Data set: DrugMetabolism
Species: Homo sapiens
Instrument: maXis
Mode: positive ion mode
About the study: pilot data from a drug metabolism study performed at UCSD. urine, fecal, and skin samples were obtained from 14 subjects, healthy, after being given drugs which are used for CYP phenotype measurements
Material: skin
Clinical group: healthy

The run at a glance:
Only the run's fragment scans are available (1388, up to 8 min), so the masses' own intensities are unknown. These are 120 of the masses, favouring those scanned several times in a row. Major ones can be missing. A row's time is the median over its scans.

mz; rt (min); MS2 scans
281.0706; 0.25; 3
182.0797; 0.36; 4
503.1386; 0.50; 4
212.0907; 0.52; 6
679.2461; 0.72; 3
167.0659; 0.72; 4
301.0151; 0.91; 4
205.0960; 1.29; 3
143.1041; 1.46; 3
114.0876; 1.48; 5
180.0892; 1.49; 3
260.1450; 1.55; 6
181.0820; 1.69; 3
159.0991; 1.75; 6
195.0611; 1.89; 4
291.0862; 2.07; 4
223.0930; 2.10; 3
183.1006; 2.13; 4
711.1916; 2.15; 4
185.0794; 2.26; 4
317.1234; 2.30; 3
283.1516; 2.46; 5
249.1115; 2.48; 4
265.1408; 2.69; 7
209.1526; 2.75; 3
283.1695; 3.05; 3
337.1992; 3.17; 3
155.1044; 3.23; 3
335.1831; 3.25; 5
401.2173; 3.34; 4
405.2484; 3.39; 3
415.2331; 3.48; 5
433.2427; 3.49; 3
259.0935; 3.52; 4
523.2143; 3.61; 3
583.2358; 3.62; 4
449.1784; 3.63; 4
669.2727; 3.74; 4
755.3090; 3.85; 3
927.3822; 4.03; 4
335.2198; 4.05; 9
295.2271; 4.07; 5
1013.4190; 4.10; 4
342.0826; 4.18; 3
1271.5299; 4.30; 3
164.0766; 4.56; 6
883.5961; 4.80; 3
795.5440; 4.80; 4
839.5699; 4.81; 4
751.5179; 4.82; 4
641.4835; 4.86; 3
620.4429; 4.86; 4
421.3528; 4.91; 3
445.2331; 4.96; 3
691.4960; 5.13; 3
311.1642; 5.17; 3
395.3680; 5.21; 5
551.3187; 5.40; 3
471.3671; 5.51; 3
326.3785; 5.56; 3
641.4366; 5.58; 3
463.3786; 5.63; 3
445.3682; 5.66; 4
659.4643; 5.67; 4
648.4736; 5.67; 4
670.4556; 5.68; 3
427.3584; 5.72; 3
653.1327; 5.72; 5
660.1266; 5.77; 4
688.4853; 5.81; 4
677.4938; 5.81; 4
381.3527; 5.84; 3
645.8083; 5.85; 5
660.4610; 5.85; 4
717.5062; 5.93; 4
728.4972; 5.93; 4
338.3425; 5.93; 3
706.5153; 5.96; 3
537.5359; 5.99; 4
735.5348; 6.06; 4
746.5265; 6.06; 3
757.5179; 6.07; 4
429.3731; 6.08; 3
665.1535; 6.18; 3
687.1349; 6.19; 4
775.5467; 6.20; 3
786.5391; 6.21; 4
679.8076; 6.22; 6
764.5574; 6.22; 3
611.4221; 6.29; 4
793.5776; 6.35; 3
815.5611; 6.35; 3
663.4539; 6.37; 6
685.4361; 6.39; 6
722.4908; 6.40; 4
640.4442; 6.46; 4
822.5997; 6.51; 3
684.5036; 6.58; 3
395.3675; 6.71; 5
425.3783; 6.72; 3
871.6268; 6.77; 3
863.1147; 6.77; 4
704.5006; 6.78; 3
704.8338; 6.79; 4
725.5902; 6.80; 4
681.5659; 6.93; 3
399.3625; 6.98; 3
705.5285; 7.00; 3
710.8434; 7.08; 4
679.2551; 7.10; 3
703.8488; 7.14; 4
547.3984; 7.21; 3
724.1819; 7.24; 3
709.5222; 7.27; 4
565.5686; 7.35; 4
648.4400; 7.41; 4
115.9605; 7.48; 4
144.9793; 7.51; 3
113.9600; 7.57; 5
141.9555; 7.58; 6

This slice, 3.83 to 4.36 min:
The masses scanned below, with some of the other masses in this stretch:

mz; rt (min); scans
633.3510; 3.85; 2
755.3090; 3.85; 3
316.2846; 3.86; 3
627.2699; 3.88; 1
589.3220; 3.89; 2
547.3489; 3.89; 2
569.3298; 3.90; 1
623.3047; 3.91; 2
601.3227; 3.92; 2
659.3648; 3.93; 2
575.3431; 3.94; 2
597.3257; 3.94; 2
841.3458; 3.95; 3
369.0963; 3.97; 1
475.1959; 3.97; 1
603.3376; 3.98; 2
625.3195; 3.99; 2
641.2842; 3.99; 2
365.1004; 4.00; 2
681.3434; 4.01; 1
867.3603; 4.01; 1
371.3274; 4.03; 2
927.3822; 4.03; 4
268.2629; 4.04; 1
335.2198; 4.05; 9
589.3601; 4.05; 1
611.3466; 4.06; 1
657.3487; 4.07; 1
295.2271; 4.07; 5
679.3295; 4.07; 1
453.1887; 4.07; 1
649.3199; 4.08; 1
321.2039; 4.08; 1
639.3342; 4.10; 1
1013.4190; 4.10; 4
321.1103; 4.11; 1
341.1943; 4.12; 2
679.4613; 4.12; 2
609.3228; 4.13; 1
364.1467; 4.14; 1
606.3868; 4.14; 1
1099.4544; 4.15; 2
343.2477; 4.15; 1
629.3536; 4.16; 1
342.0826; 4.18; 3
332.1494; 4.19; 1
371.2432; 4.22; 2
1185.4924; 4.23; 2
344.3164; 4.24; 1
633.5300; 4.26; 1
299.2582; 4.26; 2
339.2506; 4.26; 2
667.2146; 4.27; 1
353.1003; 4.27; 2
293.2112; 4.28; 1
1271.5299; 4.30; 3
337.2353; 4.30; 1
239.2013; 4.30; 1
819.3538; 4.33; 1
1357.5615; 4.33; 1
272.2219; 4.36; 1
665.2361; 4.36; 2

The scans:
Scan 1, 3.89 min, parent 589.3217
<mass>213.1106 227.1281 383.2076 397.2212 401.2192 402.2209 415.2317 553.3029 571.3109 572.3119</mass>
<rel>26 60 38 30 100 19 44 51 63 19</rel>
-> Ion formula C29H49O12+; adduct and structure open. Estimated probability 0.99.
Fragment ions: 213.1106 = C11H17O4+ | 227.1281 = C12H19O4+ | 383.2076 = C20H31O7+ | 397.2212 = C21H33O7+ | 415.2317 = C21H35O8+ | 571.3109 = C29H47O11+

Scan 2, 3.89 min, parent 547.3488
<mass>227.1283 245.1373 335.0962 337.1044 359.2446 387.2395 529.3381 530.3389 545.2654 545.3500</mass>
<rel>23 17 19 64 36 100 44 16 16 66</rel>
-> Ion formula probably C28H51O10+. This scan alone may not settle the call.

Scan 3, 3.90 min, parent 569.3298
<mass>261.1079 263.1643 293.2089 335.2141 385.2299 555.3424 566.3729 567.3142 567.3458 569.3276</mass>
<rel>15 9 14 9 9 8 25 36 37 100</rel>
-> Ion formula probably C28H50NaO10+. This ion alone may not settle the call.

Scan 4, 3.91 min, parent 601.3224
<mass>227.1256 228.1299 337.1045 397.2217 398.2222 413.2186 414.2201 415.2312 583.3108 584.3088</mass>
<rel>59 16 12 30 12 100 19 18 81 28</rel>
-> Losses from the precursor: H2O to 583.3108. Formula candidates: C34H46N2NaO6+ 0.15. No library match.

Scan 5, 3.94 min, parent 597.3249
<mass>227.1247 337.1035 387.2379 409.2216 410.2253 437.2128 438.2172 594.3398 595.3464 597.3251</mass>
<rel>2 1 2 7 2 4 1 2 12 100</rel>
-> Ion formula C29H50NaO11+; adduct and structure open.

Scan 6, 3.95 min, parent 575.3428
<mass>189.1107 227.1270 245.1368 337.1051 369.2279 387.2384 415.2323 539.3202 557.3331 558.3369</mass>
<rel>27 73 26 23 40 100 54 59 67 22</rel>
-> Ion formula probably C29H51O11+.
Fragment ions: 189.1107 = C9H17O4+ | 227.1270 = C12H19O4+ | 245.1368 = C12H21O5+ | 369.2279 = C20H33O6+ | 387.2384 = C20H35O7+ | 415.2323 = C21H35O8+ | 539.3202 = C29H47O9+ | 557.3331 = C29H49O10+

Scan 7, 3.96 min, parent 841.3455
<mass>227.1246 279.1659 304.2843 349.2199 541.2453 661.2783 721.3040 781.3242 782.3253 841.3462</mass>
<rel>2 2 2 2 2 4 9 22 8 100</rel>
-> Losses from the precursor: C2H4O2 to 781.3242, C6H12O6 to 661.2783. Formula: undetermined. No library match.

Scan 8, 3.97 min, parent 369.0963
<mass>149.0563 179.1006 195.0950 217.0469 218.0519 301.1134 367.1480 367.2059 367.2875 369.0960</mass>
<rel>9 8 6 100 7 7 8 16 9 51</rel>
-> Ion formula probably C18H18NaO7+. This scan alone may not settle the call. Estimated probability 0.80.
Fragment ions: 149.0563 = C7H10NaO2+ | 369.0960 = C18H18NaO7+ precursor

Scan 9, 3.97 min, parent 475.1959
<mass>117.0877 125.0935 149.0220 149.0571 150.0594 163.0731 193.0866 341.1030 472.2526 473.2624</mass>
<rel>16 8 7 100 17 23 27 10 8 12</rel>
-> C25H31O9+; most likely C25H30O9 as [M+H]+. No structure assigned. Estimated probability 0.74. Likely class: Benzene and substituted derivatives. This scan alone may not settle the call.
Fragment ions: 125.0935 = C8H13O+ | 149.0220 = C8H5O3+ | 149.0571 = C9H9O2+ | 163.0731 = C10H11O2+ | 341.1030 = C19H17O6+

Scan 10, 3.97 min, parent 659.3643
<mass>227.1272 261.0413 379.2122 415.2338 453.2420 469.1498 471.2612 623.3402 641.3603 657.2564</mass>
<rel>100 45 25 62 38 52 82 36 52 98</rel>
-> Ion formula probably C33H55O13+. This scan alone may not settle the call. Estimated probability 0.70.
Fragment ions: 227.1272 = C12H19O4+ | 261.0413 = C6H13O11+ | 379.2122 = C21H31O6+ | 415.2338 = C21H35O8+ | 453.2420 = C24H37O8+ | 623.3402 = C33H51O11+

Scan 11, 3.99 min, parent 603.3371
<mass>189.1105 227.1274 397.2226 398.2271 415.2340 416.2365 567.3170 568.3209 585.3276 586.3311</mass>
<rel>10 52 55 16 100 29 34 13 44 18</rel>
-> Ion formula probably C30H51O12+.
Fragment ions: 189.1105 = C9H17O4+ | 227.1274 = C12H19O4+ | 397.2226 = C21H33O7+ | 415.2340 = C21H35O8+ | 567.3170 = C30H47O10+ | 585.3276 = C30H49O11+

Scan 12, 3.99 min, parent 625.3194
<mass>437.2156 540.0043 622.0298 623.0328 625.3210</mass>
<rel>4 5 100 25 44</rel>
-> Ion formula probably C30H50NaO12+. This ion alone may not settle the call. Much of the strong signal is not assigned to this ion.

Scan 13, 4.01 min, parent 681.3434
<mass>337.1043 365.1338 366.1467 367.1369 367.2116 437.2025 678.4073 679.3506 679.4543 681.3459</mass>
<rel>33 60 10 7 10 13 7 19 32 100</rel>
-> Ion formula probably C33H54NaO13+. This ion alone may not settle the call. Estimated probability 0.69.
Fragment ions: 367.2116 = C20H31O6+ | 437.2025 = C19H33O11+ | 681.3459 = C33H54NaO13+ precursor

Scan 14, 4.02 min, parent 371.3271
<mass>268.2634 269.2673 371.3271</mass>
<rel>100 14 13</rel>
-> Ion formula probably C21H43N2O3+. Estimated probability 0.77.
Fragment ions: 268.2634 = C17H34NO+ | 371.3271 = C21H43N2O3+ precursor

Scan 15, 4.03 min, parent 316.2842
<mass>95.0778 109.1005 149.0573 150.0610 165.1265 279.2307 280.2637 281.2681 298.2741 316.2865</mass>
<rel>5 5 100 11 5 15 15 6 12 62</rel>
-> Losses from the precursor: H2O to 298.2741, 2 H2O to 280.2637. Formula: undetermined. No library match.

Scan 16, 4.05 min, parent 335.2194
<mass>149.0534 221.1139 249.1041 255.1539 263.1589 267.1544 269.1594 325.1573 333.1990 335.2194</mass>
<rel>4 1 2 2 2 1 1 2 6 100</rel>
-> Ion formula probably C18H32NaO4+. This scan alone may not settle the call.

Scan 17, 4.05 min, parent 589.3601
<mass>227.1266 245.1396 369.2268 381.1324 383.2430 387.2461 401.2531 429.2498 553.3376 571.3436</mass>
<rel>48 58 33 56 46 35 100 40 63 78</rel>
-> Losses from the precursor: H2O to 571.3436, 2 H2O to 553.3376. Formula: undetermined. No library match.

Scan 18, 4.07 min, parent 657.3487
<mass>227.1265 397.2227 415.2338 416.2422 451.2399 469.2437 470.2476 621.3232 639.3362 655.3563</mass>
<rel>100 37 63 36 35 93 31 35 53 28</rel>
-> Losses from the precursor: H2O to 639.3362, 2 H2O to 621.3232. Formula candidates: C40H47F2N2O4+ 0.64; C39H49N2O7+ 0.17; C34H49N4O9+ 0.11. Top candidate: [M+H]+ of C40H46F2N2O4. If C40H47F2N2O4+: assigned ions: 639.3362 C40H45F2N2O3+, 621.3232 C40H43F2N2O2+, 227.1265 C12H19O4+. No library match.

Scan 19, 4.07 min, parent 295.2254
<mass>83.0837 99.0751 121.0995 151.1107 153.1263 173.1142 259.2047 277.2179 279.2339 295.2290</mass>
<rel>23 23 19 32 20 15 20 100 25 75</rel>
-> Losses from the precursor: 2 H2O to 259.2047. Small ions: 83.0837 C6H11+. Formula: undetermined. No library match.

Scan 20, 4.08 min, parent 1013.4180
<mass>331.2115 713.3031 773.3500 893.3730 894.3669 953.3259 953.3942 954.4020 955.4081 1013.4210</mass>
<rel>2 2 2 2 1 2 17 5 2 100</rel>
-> Ion formula probably C46H70NaO23+. This scan alone may not settle the call. Estimated probability 0.72.
Fragment ions: 331.2115 = C17H31O6+ | 1013.4210 = C46H70NaO23+ precursor

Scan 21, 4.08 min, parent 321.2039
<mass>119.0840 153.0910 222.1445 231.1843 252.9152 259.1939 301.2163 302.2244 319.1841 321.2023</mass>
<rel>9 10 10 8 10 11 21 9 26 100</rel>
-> Ion formula probably C17H30NaO4+. This spectrum alone may not be enough to confirm it.

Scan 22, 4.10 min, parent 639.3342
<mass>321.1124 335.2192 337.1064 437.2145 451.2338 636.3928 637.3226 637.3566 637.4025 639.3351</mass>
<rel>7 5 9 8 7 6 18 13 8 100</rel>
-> Formula: undetermined. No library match.

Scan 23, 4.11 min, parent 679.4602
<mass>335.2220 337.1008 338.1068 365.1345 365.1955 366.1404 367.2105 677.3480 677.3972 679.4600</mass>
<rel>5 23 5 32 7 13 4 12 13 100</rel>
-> Ion formula probably C33H68NaO12+. This ion alone may not settle the call.

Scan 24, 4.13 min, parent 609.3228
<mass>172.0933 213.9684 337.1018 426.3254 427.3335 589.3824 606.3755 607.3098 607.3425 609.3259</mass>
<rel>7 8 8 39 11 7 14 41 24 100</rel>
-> Ion formula probably C30H50NaO11+. This ion alone may not settle the call.

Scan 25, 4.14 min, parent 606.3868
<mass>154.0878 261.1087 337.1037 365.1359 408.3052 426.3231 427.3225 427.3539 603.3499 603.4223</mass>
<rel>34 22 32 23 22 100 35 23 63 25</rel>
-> Losses from the precursor: C6H12O6 to 426.3231. Formula: undetermined. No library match.

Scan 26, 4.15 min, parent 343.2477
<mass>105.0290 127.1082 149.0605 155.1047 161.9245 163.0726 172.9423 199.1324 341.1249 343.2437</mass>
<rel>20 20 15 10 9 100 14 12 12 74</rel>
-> Formula candidates: C19H35O5+ 0.18. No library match.

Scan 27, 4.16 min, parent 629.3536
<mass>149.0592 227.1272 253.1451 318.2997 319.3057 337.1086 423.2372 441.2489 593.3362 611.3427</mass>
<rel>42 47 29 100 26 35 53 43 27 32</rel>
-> Losses from the precursor: H2O to 611.3427. Formula: undetermined. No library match.

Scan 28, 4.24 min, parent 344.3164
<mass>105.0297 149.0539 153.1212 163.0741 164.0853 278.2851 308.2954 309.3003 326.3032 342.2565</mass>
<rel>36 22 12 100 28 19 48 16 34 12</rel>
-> Ion formula C20H42NO3+; adduct and structure open.

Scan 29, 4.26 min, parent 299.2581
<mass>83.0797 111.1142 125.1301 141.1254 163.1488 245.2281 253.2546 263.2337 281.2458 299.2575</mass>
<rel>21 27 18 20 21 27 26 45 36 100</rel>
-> Ion formula C18H35O3+; adduct and structure open.

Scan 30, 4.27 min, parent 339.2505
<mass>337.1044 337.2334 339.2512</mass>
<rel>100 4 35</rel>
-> Ion formula probably C18H36NaO4+. This scan alone may not settle the call. Much of the strong signal is not assigned to this ion.

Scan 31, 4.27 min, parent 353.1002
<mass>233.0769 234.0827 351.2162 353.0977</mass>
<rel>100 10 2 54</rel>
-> C18H18NaO6+; most likely C18H18O6 as [M+Na]+. No structure assigned. Estimated probability 0.90.
Ranked candidates for C18H18O6 [M+Na]+: O=C(OCCOCCOC(=O)c1ccccc1O)c1ccccc1 (in silico), p=0.22 | not listed, p=0.78

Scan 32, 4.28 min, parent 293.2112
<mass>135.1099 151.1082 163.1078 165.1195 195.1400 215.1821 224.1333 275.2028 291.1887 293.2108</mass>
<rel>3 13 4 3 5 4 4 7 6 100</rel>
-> Ion formula C18H29O3+; adduct and structure open. This scan alone may not settle the call.

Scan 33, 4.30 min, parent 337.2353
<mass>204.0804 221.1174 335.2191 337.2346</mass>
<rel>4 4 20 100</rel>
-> Ion formula probably C18H34NaO4+. This scan alone may not settle the call.

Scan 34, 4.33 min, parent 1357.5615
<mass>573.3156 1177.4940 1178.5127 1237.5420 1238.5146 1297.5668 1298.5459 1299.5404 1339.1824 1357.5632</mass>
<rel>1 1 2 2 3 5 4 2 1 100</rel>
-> Losses from the precursor: C6H12O6 to 1177.4940. Formula: undetermined. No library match.

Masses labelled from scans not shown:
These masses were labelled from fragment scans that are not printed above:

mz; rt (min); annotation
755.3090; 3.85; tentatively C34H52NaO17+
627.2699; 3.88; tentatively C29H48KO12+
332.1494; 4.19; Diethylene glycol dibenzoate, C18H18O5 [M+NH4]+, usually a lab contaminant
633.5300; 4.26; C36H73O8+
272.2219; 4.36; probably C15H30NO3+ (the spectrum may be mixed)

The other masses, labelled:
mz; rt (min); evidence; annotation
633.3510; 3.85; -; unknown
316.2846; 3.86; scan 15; unknown
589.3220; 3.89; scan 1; C29H49O12+
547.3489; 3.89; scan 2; tentatively C28H51O10+
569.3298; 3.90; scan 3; tentatively C28H50NaO10+
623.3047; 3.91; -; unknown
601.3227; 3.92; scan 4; unknown
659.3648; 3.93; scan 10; tentatively C33H55O13+
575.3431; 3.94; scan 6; tentatively C29H51O11+
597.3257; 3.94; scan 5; probably C29H50NaO11+
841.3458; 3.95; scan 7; unknown
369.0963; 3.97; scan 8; tentatively C18H18NaO7+
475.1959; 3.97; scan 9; probably C25H30O9 [M+H]+
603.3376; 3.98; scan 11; tentatively C30H51O12+
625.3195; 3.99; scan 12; tentatively C30H50NaO12+ (the spectrum may be mixed)
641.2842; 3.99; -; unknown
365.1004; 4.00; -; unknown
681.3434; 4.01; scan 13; tentatively C33H54NaO13+
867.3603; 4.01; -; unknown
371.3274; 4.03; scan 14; tentatively C21H43N2O3+
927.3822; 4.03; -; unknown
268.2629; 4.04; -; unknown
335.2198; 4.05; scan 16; tentatively C18H32NaO4+
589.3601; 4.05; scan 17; unknown
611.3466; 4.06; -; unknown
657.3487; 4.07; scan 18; unknown
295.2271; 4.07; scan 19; unknown
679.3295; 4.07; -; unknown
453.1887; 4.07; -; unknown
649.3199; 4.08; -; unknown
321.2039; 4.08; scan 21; tentatively C17H30NaO4+
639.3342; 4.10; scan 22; unknown
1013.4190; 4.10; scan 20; tentatively C46H70NaO23+
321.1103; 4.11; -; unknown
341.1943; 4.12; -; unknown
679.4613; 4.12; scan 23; tentatively C33H68NaO12+
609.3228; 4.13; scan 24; tentatively C30H50NaO11+
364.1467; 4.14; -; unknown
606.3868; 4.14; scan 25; unknown
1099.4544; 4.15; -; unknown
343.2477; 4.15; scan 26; unknown
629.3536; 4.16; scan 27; unknown
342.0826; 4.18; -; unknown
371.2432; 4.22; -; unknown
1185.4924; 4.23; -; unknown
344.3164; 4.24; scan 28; probably C20H42NO3+
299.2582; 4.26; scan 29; probably C18H35O3+
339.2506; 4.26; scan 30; tentatively C18H36NaO4+ (the spectrum may be mixed)
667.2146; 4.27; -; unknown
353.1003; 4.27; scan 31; probably C18H18O6 [M+Na]+
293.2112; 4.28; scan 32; probably C18H29O3+
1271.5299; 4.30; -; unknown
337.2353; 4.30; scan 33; tentatively C18H34NaO4+
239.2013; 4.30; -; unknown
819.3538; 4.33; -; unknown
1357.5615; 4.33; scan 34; unknown
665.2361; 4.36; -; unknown